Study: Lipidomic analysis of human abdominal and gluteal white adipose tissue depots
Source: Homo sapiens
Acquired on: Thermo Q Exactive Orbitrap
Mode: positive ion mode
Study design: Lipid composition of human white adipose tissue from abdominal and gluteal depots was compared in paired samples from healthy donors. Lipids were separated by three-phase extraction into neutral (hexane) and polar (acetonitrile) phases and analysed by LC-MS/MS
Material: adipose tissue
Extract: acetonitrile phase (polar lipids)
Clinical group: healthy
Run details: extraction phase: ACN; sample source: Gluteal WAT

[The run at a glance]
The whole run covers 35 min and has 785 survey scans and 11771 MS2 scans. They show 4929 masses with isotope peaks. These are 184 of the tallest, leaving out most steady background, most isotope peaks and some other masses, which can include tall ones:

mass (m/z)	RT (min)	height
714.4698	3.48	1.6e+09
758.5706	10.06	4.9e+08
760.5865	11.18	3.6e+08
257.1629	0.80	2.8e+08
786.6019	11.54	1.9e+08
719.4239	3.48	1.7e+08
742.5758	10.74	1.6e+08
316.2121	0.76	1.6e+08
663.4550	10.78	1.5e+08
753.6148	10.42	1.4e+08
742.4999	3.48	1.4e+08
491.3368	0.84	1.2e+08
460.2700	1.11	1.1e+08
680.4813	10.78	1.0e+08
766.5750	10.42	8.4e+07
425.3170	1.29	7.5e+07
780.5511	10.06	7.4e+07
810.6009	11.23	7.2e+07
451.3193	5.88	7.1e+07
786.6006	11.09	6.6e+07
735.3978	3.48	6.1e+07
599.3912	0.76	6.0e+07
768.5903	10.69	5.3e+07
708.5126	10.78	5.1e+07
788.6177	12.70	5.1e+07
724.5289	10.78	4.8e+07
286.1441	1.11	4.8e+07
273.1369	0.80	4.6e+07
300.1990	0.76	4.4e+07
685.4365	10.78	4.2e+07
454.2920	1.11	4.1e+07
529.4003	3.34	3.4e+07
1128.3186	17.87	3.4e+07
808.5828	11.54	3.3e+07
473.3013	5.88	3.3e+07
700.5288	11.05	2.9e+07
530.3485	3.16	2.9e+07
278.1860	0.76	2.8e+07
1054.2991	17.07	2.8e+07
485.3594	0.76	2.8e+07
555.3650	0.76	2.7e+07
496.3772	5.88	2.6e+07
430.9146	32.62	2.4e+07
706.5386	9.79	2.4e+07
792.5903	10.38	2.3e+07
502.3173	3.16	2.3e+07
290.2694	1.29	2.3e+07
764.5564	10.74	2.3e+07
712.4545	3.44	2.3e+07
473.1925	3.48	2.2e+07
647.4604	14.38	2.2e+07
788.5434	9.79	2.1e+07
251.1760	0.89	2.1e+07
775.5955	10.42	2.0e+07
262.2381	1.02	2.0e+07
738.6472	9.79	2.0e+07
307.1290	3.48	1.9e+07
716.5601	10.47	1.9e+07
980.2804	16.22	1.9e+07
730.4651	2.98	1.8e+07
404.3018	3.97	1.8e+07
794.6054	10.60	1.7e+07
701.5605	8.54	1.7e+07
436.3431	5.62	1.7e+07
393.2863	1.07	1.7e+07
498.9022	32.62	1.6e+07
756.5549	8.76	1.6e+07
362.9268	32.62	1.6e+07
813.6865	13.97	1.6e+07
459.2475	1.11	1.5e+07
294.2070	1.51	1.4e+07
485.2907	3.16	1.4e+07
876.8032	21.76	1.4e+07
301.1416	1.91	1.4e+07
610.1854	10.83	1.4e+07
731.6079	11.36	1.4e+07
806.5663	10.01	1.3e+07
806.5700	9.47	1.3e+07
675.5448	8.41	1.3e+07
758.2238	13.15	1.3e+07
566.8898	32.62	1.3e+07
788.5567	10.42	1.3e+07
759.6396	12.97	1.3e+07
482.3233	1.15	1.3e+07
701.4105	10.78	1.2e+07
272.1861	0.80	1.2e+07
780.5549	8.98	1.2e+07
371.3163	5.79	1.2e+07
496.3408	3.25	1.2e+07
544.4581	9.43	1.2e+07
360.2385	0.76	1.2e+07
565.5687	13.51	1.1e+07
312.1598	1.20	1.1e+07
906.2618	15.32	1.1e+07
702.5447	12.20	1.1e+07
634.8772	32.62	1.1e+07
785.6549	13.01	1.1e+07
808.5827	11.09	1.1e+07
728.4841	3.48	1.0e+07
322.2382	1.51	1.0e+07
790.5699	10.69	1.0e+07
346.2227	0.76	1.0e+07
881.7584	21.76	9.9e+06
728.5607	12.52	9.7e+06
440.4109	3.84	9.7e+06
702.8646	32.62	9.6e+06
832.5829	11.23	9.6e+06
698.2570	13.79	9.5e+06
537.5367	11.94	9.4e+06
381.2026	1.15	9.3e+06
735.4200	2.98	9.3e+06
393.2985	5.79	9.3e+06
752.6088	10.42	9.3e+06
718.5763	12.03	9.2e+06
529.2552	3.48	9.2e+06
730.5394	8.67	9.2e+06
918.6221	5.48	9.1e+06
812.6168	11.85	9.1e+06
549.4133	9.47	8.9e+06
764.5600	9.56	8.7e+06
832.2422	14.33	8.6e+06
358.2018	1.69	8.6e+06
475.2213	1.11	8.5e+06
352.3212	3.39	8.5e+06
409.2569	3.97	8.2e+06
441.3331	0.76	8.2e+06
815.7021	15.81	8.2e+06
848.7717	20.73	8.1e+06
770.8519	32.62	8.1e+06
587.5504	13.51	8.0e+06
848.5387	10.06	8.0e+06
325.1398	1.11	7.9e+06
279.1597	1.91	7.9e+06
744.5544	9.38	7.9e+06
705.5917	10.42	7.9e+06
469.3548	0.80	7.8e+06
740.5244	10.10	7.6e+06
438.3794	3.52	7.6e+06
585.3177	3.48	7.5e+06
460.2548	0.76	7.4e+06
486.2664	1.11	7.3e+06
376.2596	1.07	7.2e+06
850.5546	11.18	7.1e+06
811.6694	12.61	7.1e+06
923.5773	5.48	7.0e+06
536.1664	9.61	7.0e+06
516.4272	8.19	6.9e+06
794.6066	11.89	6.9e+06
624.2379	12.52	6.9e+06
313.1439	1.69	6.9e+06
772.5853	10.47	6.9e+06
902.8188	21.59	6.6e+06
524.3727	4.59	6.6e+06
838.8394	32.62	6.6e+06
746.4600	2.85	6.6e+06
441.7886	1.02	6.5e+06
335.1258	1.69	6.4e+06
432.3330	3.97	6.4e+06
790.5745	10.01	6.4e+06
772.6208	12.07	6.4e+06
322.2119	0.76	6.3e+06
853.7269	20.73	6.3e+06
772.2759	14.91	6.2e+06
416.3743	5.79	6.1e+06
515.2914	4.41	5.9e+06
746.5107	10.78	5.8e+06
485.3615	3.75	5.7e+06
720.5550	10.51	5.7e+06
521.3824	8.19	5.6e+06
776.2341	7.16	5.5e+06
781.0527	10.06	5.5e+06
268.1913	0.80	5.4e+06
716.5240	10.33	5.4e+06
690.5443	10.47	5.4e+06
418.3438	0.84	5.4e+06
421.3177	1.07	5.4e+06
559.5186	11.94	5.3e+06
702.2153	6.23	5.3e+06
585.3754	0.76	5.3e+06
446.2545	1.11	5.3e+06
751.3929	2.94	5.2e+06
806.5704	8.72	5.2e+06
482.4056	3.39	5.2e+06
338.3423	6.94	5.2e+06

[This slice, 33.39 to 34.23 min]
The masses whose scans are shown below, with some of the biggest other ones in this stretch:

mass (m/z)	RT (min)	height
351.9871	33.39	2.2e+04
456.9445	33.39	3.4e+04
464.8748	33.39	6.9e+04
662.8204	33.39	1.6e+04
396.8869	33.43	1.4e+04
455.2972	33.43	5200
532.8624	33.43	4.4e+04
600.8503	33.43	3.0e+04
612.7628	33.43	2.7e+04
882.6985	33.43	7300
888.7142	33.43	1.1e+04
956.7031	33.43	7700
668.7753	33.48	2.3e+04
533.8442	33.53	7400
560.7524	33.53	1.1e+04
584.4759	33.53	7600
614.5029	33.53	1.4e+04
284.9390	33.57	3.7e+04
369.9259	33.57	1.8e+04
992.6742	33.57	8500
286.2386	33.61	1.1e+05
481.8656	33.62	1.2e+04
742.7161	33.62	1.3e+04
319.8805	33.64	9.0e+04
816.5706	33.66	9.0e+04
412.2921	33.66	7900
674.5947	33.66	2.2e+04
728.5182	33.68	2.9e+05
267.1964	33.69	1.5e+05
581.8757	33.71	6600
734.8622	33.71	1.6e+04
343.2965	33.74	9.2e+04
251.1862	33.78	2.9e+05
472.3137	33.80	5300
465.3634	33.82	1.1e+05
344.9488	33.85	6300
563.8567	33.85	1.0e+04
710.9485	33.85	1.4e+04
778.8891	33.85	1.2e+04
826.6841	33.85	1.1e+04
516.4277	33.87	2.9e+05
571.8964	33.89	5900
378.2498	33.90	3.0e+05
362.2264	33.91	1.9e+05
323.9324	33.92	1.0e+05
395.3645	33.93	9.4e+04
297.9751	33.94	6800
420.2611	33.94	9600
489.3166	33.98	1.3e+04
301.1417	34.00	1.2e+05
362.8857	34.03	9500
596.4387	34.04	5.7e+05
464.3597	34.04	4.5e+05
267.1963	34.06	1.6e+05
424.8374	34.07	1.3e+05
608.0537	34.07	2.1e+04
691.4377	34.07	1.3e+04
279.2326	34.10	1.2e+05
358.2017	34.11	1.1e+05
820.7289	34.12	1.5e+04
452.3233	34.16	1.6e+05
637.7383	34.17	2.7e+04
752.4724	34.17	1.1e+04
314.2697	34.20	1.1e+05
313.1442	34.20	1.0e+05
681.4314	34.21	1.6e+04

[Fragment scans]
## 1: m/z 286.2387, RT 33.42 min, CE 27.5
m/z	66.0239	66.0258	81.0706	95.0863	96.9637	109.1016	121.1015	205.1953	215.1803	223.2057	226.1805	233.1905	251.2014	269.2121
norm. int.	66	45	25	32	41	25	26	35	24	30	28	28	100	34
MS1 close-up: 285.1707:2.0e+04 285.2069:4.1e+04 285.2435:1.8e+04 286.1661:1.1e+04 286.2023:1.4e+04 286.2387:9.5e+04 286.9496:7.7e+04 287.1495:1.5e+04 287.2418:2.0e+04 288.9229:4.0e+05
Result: Best ion formula, uncertain: C16H32NO3+. Confidence 0.59.
Fragment ions:
- 269.2121: C16H29O3+ loss of NH3
- 251.2014: C16H27O2+ loss of H2O + NH3
- 233.1905: C16H25O+ loss of 2 H2O + NH3
- 226.1805: C13H24NO2+ loss of C3H8O
- 223.2057: C15H27O+ loss of CH5NO2
- 215.1803: C16H23+
- 205.1953: C15H25+
- 121.1015: C9H13+
- 109.1016: C8H13+
- 95.0863: C7H11+
- 81.0706: C6H9+

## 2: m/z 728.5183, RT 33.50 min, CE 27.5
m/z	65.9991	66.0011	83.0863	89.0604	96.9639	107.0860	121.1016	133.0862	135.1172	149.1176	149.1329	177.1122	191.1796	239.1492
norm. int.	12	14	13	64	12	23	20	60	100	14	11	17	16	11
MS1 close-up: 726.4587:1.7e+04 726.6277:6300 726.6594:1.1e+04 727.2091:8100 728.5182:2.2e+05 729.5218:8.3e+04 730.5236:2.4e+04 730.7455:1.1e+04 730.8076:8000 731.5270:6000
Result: Best ion formula, uncertain: C36H74NO13+. This spectrum alone may not be enough to confirm it. Confidence 0.81.
Possible structures for C36H70O13 [M+NH4]+ (probability):
- CCCCCCCCCC(=O)OCCOCCOCCOCCOCCOCCOCCOCCOCCOCCOC(=O)CCCCC (12%)
- CCCCC(CC)C(=O)OCCOCCOCCOCCOCCOCCOCCOCCOCCOCCOC(=O)C(CC)CCCC (8%)
- CCCCCCCC(=O)OCCOCCOCCOCCOCCOCCOCCOCCOCCOCCOC(=O)C(CC)CCCC (4%)
- not listed (76%)
Fragment ions:
- 239.1492: C10H23O6+
- 191.1796: C14H23+
- 177.1122: C8H17O4+
- 149.1329: C11H17+
- 149.1176: C7H17O3+
- 135.1172: C10H15+
- 133.0862: C6H13O3+
- 121.1016: C9H13+
- 107.0860: C8H11+
- 89.0604: C4H9O2+
- 83.0863: C6H11+

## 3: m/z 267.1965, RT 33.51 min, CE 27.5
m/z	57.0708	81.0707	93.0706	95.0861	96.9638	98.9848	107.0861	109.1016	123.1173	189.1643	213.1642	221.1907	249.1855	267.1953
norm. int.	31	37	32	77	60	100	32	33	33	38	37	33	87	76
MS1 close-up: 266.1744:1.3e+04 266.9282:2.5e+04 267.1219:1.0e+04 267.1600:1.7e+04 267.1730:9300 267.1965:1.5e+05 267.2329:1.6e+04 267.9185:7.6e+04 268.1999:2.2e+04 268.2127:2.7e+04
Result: The ion is C16H27O3+. Confidence 0.96.
Fragment ions:
- 267.1953: C16H27O3+ (precursor)
- 249.1855: C16H25O2+ loss of H2O
- 221.1907: C15H25O+ loss of CH2O2
- 213.1642: C16H21+ loss of 3 H2O
- 189.1643: C14H21+ loss of C2H6O3
- 123.1173: C9H15+
- 109.1016: C8H13+
- 107.0861: C8H11+
- 95.0861: C7H11+
- 93.0706: C7H9+
- 81.0707: C6H9+
- 57.0708: C4H9+

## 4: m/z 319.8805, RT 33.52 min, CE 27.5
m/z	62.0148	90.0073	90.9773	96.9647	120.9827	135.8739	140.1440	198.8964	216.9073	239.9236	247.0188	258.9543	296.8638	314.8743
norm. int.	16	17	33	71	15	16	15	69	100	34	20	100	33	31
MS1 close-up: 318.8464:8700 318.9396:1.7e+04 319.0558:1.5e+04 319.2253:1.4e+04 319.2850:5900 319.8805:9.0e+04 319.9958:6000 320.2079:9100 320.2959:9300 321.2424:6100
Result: Likely inorganic or metal-containing ion. Confidence 0.80.

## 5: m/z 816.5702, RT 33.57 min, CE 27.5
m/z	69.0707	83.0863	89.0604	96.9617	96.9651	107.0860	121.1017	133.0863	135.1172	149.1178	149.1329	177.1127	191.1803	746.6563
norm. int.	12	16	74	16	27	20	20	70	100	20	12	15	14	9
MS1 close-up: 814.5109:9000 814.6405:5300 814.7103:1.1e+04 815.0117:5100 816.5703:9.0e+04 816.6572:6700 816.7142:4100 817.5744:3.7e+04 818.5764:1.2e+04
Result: Best ion formula, uncertain: C40H82NO15+. This spectrum alone may not be enough to confirm it. Confidence 0.83.
Possible structures for C40H78O15 [M+NH4]+ (probability):
- CCCCCCCC(=O)OCCOCCOCCOCCOCCOCCOCCOCCOCCOCCOCCOCCOC(=O)CCCCCCC (31%)
- CCCCCCCCCC(=O)OCCOCCOCCOCCOCCOCCOCCOCCOCCOCCOCCOCCOC(=O)CCCCC (8%)
- CCCCC(CC)C(=O)OCCOCCOCCOCCOCCOCCOCCOCCOCCOCCOCCOCCOC(=O)C(CC)CCCC (8%)
- CCCCCCCC(=O)OCCOCCOCCOCCOCCOCCOCCOCCOCCOCCOCCOCCOC(=O)C(CC)CCCC (6%)
- not listed (47%)
Fragment ions:
- 191.1803: C14H23+
- 177.1127: C8H17O4+
- 149.1329: C11H17+
- 149.1178: C7H17O3+
- 135.1172: C10H15+
- 133.0863: C6H13O3+
- 121.1017: C9H13+
- 107.0860: C8H11+
- 89.0604: C4H9O2+
- 83.0863: C6H11+
- 69.0707: C5H9+

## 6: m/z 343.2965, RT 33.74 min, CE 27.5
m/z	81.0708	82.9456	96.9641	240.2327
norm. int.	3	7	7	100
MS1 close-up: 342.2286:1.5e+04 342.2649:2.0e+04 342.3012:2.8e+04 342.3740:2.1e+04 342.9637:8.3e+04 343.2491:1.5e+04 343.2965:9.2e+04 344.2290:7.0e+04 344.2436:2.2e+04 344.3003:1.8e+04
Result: The ion is C19H39N2O3+. Confidence 1.00.
Fragment ions:
- 240.2327: C15H30NO+

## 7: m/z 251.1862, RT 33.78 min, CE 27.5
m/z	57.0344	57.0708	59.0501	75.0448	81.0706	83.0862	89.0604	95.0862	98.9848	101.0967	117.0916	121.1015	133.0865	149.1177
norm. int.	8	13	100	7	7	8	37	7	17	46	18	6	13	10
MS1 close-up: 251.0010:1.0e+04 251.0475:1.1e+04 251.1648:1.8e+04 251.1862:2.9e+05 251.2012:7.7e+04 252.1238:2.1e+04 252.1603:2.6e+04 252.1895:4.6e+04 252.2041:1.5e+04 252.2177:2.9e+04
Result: C12H27O5+; most likely C12H26O5 as [M+H]+. No structure assigned. Confidence 0.98.
Fragment ions:
- 149.1177: C7H17O3+
- 133.0865: C6H13O3+
- 121.1015: C9H13+
- 117.0916: C6H13O2+
- 101.0967: C6H13O+
- 95.0862: C7H11+
- 89.0604: C4H9O2+
- 83.0862: C6H11+
- 81.0706: C6H9+
- 75.0448: C3H7O2+
- 59.0501: C3H7O+
- 57.0708: C4H9+
- 57.0344: C3H5O+

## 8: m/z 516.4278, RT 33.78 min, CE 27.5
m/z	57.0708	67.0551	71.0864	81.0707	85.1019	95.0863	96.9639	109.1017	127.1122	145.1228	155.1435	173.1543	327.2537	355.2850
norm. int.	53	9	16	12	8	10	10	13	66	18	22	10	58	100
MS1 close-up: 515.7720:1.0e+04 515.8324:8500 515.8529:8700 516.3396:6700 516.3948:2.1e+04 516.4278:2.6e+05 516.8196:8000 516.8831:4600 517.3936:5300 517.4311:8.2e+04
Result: C29H58NO6+; most likely C29H54O6 as [M+NH4]+. No structure assigned. Confidence 0.99. Class: Glycerolipids.
Fragment ions:
- 355.2850: C21H39O4+
- 327.2537: C19H35O4+
- 173.1543: C10H21O2+
- 155.1435: C10H19O+
- 145.1228: C8H17O2+
- 127.1122: C8H15O+
- 109.1017: C8H13+
- 95.0863: C7H11+
- 85.1019: C6H13+
- 81.0707: C6H9+
- 71.0864: C5H11+
- 67.0551: C5H7+
- 57.0708: C4H9+

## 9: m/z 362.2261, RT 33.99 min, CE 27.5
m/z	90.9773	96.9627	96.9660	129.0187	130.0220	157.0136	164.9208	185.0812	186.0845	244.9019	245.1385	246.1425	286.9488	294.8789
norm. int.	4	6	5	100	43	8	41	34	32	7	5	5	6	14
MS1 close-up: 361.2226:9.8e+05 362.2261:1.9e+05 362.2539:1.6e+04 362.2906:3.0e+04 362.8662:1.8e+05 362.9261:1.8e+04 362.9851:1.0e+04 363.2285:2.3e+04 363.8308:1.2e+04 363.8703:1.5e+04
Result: [M+H]+ of C18H32O7, probably Tributyl citrate, CCCCOC(=O)CC(O)(CC(=O)OCCCC)C(=O)OCCCC. Confidence 0.77. Class: Carboxylic acids and derivatives. What was isolated is the M+1 isotope of that ion.

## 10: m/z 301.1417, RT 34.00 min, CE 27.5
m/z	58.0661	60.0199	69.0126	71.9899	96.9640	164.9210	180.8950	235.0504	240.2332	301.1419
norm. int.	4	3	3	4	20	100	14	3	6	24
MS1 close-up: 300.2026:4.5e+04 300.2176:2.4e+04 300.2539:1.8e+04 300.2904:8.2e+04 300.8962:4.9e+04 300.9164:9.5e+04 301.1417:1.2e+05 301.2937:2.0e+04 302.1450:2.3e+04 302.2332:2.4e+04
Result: The ion is C16H22NaO4+. This ion alone may not settle the call. Much of the strong signal is not assigned to this ion. The spectrum may be mixed.

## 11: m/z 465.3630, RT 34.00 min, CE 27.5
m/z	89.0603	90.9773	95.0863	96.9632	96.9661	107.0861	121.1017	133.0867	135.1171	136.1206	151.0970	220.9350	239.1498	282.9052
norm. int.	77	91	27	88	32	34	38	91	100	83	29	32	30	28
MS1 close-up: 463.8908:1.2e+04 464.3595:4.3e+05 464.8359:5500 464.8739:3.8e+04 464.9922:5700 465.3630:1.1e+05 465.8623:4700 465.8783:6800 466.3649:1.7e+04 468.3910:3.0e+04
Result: Small ions: 151.0970 C6H15O4+, 135.1171 C10H15+, 133.0867 C6H13O3+, 121.1017 C9H13+, 107.0861 C8H11+, 95.0863 C7H11+, 89.0603 C4H9O2+. Often a marker: 133.0867 (polyethylene glycol unit), 89.0603 (polyethylene glycol unit); isomers are possible.

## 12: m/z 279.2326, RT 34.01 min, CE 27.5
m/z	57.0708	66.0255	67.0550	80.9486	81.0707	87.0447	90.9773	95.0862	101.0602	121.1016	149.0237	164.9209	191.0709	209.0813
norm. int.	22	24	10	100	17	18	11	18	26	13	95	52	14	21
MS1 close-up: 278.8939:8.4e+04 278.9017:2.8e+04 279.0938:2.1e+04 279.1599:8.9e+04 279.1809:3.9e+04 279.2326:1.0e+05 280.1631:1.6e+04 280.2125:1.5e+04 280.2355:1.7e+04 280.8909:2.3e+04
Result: The ion is C18H31O2+. A better scan would help confirm this. Much of the strong signal is not assigned to this ion. The spectrum may be mixed.

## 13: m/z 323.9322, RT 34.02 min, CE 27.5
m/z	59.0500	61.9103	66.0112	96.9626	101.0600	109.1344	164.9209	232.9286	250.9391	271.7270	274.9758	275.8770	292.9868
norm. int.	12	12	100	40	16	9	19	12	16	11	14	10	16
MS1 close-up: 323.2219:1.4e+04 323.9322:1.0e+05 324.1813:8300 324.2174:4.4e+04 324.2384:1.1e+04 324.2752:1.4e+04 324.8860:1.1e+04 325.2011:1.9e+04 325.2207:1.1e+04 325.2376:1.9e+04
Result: Likely inorganic or metal-containing ion. Confidence 0.65.

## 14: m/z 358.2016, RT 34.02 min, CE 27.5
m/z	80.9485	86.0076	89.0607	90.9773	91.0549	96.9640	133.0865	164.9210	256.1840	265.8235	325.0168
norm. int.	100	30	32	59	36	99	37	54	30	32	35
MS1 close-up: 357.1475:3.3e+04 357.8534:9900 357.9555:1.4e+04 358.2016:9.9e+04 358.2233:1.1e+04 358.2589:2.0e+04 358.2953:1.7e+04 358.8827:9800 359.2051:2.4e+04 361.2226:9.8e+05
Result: Best ion formula, uncertain: C21H28NO4+. A better scan would help confirm this. Much of the strong signal is not assigned to this ion. The spectrum may be mixed.

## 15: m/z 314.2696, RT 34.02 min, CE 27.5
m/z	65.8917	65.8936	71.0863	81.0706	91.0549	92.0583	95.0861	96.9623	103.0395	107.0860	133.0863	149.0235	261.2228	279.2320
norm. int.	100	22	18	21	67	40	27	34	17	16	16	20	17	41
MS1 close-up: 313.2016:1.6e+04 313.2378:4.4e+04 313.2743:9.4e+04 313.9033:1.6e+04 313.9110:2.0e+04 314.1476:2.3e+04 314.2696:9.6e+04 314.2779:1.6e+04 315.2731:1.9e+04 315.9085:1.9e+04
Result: The ion is C18H36NO3+. Confidence 0.93. The spectrum may be mixed.
Fragment ions:
- 279.2320: C18H31O2+ loss of H2O + NH3
- 261.2228: C18H29O+ loss of 2 H2O + NH3
- 107.0860: C8H11+
- 103.0395: C4H7O3+
- 95.0861: C7H11+
- 91.0549: C7H7+
- 81.0706: C6H9+
- 71.0863: C5H11+

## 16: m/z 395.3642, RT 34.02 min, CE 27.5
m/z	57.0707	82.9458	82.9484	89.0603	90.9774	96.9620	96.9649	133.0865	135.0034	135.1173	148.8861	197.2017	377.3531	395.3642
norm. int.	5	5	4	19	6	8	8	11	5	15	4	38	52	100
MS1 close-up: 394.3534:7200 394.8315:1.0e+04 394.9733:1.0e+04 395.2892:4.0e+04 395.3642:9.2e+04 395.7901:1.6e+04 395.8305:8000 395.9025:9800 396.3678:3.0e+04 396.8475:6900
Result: Best ion formula, uncertain: C24H47N2O2+. Confidence 0.65.
Fragment ions:
- 395.3642: C24H47N2O2+ (precursor)
- 377.3531: C24H45N2O+ loss of H2O
- 197.2017: C12H25N2+
- 135.1173: C10H15+
- 57.0707: C4H9+

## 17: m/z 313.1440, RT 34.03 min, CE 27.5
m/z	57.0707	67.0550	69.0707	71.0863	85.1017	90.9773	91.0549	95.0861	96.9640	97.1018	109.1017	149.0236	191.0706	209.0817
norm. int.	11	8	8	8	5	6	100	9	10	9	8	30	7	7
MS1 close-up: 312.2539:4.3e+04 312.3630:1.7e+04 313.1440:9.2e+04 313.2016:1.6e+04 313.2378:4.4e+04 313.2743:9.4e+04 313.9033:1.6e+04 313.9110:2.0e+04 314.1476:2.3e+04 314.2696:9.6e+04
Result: [M+H]+ of C19H20O4; probably Benzyl butyl phthalate, CCCCOC(=O)c1ccccc1C(=O)OCc1ccccc1 or a near isomer. Confidence 0.85. Class: Benzene and substituted derivatives. The spectrum may be mixed.
Fragment ions:
- 209.0817: C11H13O4+
- 191.0706: C11H11O3+
- 149.0236: C8H5O3+
- 109.1017: C8H13+
- 97.1018: C7H13+
- 95.0861: C7H11+
- 91.0549: C7H7+
- 85.1017: C6H13+
- 71.0863: C5H11+
- 69.0707: C5H9+
- 67.0550: C5H7+
- 57.0707: C4H9+

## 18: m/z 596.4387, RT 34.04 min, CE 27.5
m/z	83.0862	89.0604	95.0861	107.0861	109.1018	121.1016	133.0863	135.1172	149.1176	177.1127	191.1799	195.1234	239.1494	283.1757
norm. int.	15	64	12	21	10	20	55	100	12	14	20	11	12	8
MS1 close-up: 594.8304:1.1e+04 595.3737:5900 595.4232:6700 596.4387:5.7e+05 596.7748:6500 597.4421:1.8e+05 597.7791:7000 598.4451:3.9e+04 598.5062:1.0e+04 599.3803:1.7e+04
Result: Best ion formula, uncertain: C30H62NO10+. Confidence 0.52.
Fragment ions:
- 283.1757: C12H27O7+
- 239.1494: C10H23O6+
- 195.1234: C8H19O5+
- 191.1799: C14H23+
- 177.1127: C8H17O4+
- 149.1176: C7H17O3+
- 135.1172: C10H15+
- 133.0863: C6H13O3+
- 121.1016: C9H13+
- 109.1018: C8H13+
- 107.0861: C8H11+
- 95.0861: C7H11+
- 89.0604: C4H9O2+
- 83.0862: C6H11+

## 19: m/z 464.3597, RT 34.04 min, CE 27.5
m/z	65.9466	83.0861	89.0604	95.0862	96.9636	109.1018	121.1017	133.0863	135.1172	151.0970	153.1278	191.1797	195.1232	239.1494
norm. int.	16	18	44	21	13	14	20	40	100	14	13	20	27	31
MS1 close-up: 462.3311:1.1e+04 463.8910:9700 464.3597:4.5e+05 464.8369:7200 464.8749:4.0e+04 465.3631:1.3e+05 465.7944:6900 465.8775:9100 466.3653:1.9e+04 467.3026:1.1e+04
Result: Tentative formulas, best first: C24H50NO7+, score 0.75. Top candidate: [M+NH4]+ of C24H46O7. Assuming C24H50NO7+: assigned product ions: 239.1494 C10H23O6+, 195.1232 C8H19O5+, 191.1797 C14H23+, 153.1278 C10H17O+, 151.0970 C6H15O4+, 135.1172 C10H15+, 121.1017 C9H13+, 109.1018 C8H13+, 95.0862 C7H11+, 83.0861 C6H11+.

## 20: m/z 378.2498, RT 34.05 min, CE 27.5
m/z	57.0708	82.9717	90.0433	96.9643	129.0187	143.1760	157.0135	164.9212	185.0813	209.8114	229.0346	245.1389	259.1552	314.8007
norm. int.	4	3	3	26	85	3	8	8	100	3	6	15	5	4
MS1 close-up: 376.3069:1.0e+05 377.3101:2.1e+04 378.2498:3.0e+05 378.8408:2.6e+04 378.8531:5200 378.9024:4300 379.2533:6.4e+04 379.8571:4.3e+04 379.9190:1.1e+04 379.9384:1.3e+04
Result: [M+NH4]+ of C18H32O7, probably Tributyl citrate, CCCCOC(=O)CC(O)(CC(=O)OCCCC)C(=O)OCCCC. Confidence 0.72. Class: Carboxylic acids and derivatives.
Possible structures for C18H32O7 [M+NH4]+ (probability):
- Tributyl citrate, CCCCOC(=O)CC(O)(CC(=O)OCCCC)C(=O)OCCCC (72%)
- tris(2-methylpropyl) 2-hydroxypropane-1,2,3-tricarboxylate, CC(C)COC(=O)CC(O)(CC(=O)OCC(C)C)C(=O)OCC(C)C (5%)
- dibutyl 2-(1-butylperoxyethenyl)-2-hydroxybutanedioate, C=C(OOCCCC)C(O)(CC(=O)OCCCC)C(=O)OCCCC (3%)
- not listed (20%)
Fragment ions:
- 259.1552: C13H23O5+
- 245.1389: C12H21O5+
- 185.0813: C9H13O4+
- 157.0135: C6H5O5+
- 129.0187: C5H5O4+

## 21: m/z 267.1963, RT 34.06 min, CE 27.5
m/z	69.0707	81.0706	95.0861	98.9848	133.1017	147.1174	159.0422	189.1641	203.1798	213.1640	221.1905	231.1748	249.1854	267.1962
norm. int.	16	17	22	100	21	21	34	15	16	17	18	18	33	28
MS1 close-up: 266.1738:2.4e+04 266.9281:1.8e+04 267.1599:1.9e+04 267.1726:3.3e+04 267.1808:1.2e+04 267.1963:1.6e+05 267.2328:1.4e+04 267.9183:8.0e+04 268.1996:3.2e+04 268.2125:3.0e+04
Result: The ion is C16H27O3+. Confidence 0.96.
Fragment ions:
- 267.1962: C16H27O3+ (precursor)
- 249.1854: C16H25O2+ loss of H2O
- 231.1748: C16H23O+ loss of 2 H2O
- 221.1905: C15H25O+ loss of CH2O2
- 213.1640: C16H21+ loss of 3 H2O
- 203.1798: C15H23+ loss of CH2O2 + H2O
- 189.1641: C14H21+ loss of C2H6O3
- 147.1174: C11H15+
- 133.1017: C10H13+
- 95.0861: C7H11+
- 81.0706: C6H9+
- 69.0707: C5H9+

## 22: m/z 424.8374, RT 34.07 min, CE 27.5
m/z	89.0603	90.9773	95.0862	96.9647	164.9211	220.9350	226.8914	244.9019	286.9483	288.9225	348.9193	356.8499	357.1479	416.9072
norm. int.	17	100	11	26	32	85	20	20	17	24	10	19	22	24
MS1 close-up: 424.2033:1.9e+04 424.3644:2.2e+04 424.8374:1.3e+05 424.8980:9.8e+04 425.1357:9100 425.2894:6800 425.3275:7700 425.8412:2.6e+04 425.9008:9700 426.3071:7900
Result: Likely inorganic or metal-containing ion. Confidence 0.80. The spectrum may be mixed.

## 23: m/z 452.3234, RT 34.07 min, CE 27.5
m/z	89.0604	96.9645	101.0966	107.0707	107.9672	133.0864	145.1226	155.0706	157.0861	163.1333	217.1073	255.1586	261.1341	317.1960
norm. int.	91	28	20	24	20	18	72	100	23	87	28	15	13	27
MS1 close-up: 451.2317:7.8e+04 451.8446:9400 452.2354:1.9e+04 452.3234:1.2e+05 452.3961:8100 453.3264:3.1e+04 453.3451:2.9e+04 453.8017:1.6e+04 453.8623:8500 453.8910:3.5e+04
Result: [M+NH4]+ of C22H42O8, probably Bis[2-(2-butoxyethoxy)ethyl] hexandioate, CCCCOCCOCCOC(=O)CCCCC(=O)OCCOCCOCCCC. Confidence 0.75.
Possible structures for C22H42O8 [M+NH4]+ (probability):
- Bis[2-(2-butoxyethoxy)ethyl] hexandioate, CCCCOCCOCCOC(=O)CCCCC(=O)OCCOCCOCCCC (75%)
- not listed (25%)
Fragment ions:
- 217.1073: C10H17O5+
- 163.1333: C8H19O3+
- 157.0861: C8H13O3+
- 155.0706: C8H11O3+
- 145.1226: C8H17O2+
- 133.0864: C6H13O3+
- 107.0707: C4H11O3+
- 101.0966: C6H13O+
- 89.0604: C4H9O2+

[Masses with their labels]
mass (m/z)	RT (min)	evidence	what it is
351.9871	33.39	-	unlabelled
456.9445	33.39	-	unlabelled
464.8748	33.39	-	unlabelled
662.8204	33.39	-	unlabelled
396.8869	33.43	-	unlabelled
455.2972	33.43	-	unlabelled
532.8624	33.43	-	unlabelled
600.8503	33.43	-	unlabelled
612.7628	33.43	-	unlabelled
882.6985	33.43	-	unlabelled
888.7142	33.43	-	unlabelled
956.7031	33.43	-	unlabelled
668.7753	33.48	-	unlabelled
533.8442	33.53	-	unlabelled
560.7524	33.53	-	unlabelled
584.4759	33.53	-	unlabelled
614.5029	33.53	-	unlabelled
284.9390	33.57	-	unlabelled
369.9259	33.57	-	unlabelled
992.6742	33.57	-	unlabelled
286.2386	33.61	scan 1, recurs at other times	tentatively C16H32NO3+ (perhaps background, or a peak's tail)
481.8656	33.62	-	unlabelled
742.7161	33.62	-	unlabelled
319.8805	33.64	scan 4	probably an inorganic or metal-containing ion
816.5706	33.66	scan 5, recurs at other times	tentatively C40H82NO15+ (perhaps background, or a peak's tail)
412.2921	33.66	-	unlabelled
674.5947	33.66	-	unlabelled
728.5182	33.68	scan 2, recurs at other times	tentatively C36H74NO13+ (perhaps background, or a peak's tail)
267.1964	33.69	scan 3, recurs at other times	C16H27O3+ (perhaps background, or a peak's tail)
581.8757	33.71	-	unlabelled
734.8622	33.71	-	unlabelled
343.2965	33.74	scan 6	C19H39N2O3+
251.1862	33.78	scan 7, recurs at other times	probably C12H26O5 [M+H]+ (perhaps background, or a peak's tail)
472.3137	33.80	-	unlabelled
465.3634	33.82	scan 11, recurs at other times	unlabelled (perhaps background, or a peak's tail)
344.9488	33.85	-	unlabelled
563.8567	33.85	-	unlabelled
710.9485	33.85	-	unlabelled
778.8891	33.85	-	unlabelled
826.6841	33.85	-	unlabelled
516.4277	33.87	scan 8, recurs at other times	probably C29H54O6 [M+NH4]+ (perhaps background, or a peak's tail)
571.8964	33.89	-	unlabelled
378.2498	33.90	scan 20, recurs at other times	likely Tributyl citrate, C18H32O7 [M+NH4]+, usually a lab contaminant (perhaps background, or a peak's tail)
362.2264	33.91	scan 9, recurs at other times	perhaps an isotope peak of C18H33O7+ (perhaps background, or a peak's tail)
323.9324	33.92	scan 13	probably an inorganic or metal-containing ion
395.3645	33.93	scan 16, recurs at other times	tentatively C24H47N2O2+ (perhaps background, or a peak's tail)
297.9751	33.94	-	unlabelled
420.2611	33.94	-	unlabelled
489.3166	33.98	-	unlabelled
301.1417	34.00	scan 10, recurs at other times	probably C16H22NaO4+ (the spectrum may be mixed) (perhaps background, or a peak's tail)
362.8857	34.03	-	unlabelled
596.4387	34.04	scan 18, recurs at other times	tentatively C30H62NO10+ (perhaps background, or a peak's tail)
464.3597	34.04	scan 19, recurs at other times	unlabelled (perhaps background, or a peak's tail)
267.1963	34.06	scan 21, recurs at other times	C16H27O3+ (perhaps background, or a peak's tail)
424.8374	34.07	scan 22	probably an inorganic or metal-containing ion
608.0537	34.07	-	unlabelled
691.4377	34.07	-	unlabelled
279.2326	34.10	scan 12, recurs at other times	probably C18H31O2+ (the spectrum may be mixed) (perhaps background, or a peak's tail)
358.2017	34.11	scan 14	tentatively C21H28NO4+ (the spectrum may be mixed)
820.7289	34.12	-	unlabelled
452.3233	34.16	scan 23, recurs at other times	likely Bis[2-(2-butoxyethoxy)ethyl] hexandioate, C22H42O8 [M+NH4]+, usually a lab contaminant (perhaps background, or a peak's tail)
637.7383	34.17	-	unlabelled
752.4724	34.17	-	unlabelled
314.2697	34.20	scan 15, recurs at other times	C18H36NO3+ (the spectrum may be mixed) (perhaps background, or a peak's tail)
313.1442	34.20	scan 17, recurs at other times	likely Benzyl butyl phthalate or an isomer, C19H20O4 [M+H]+ (the spectrum may be mixed), usually a lab contaminant (perhaps background, or a peak's tail)
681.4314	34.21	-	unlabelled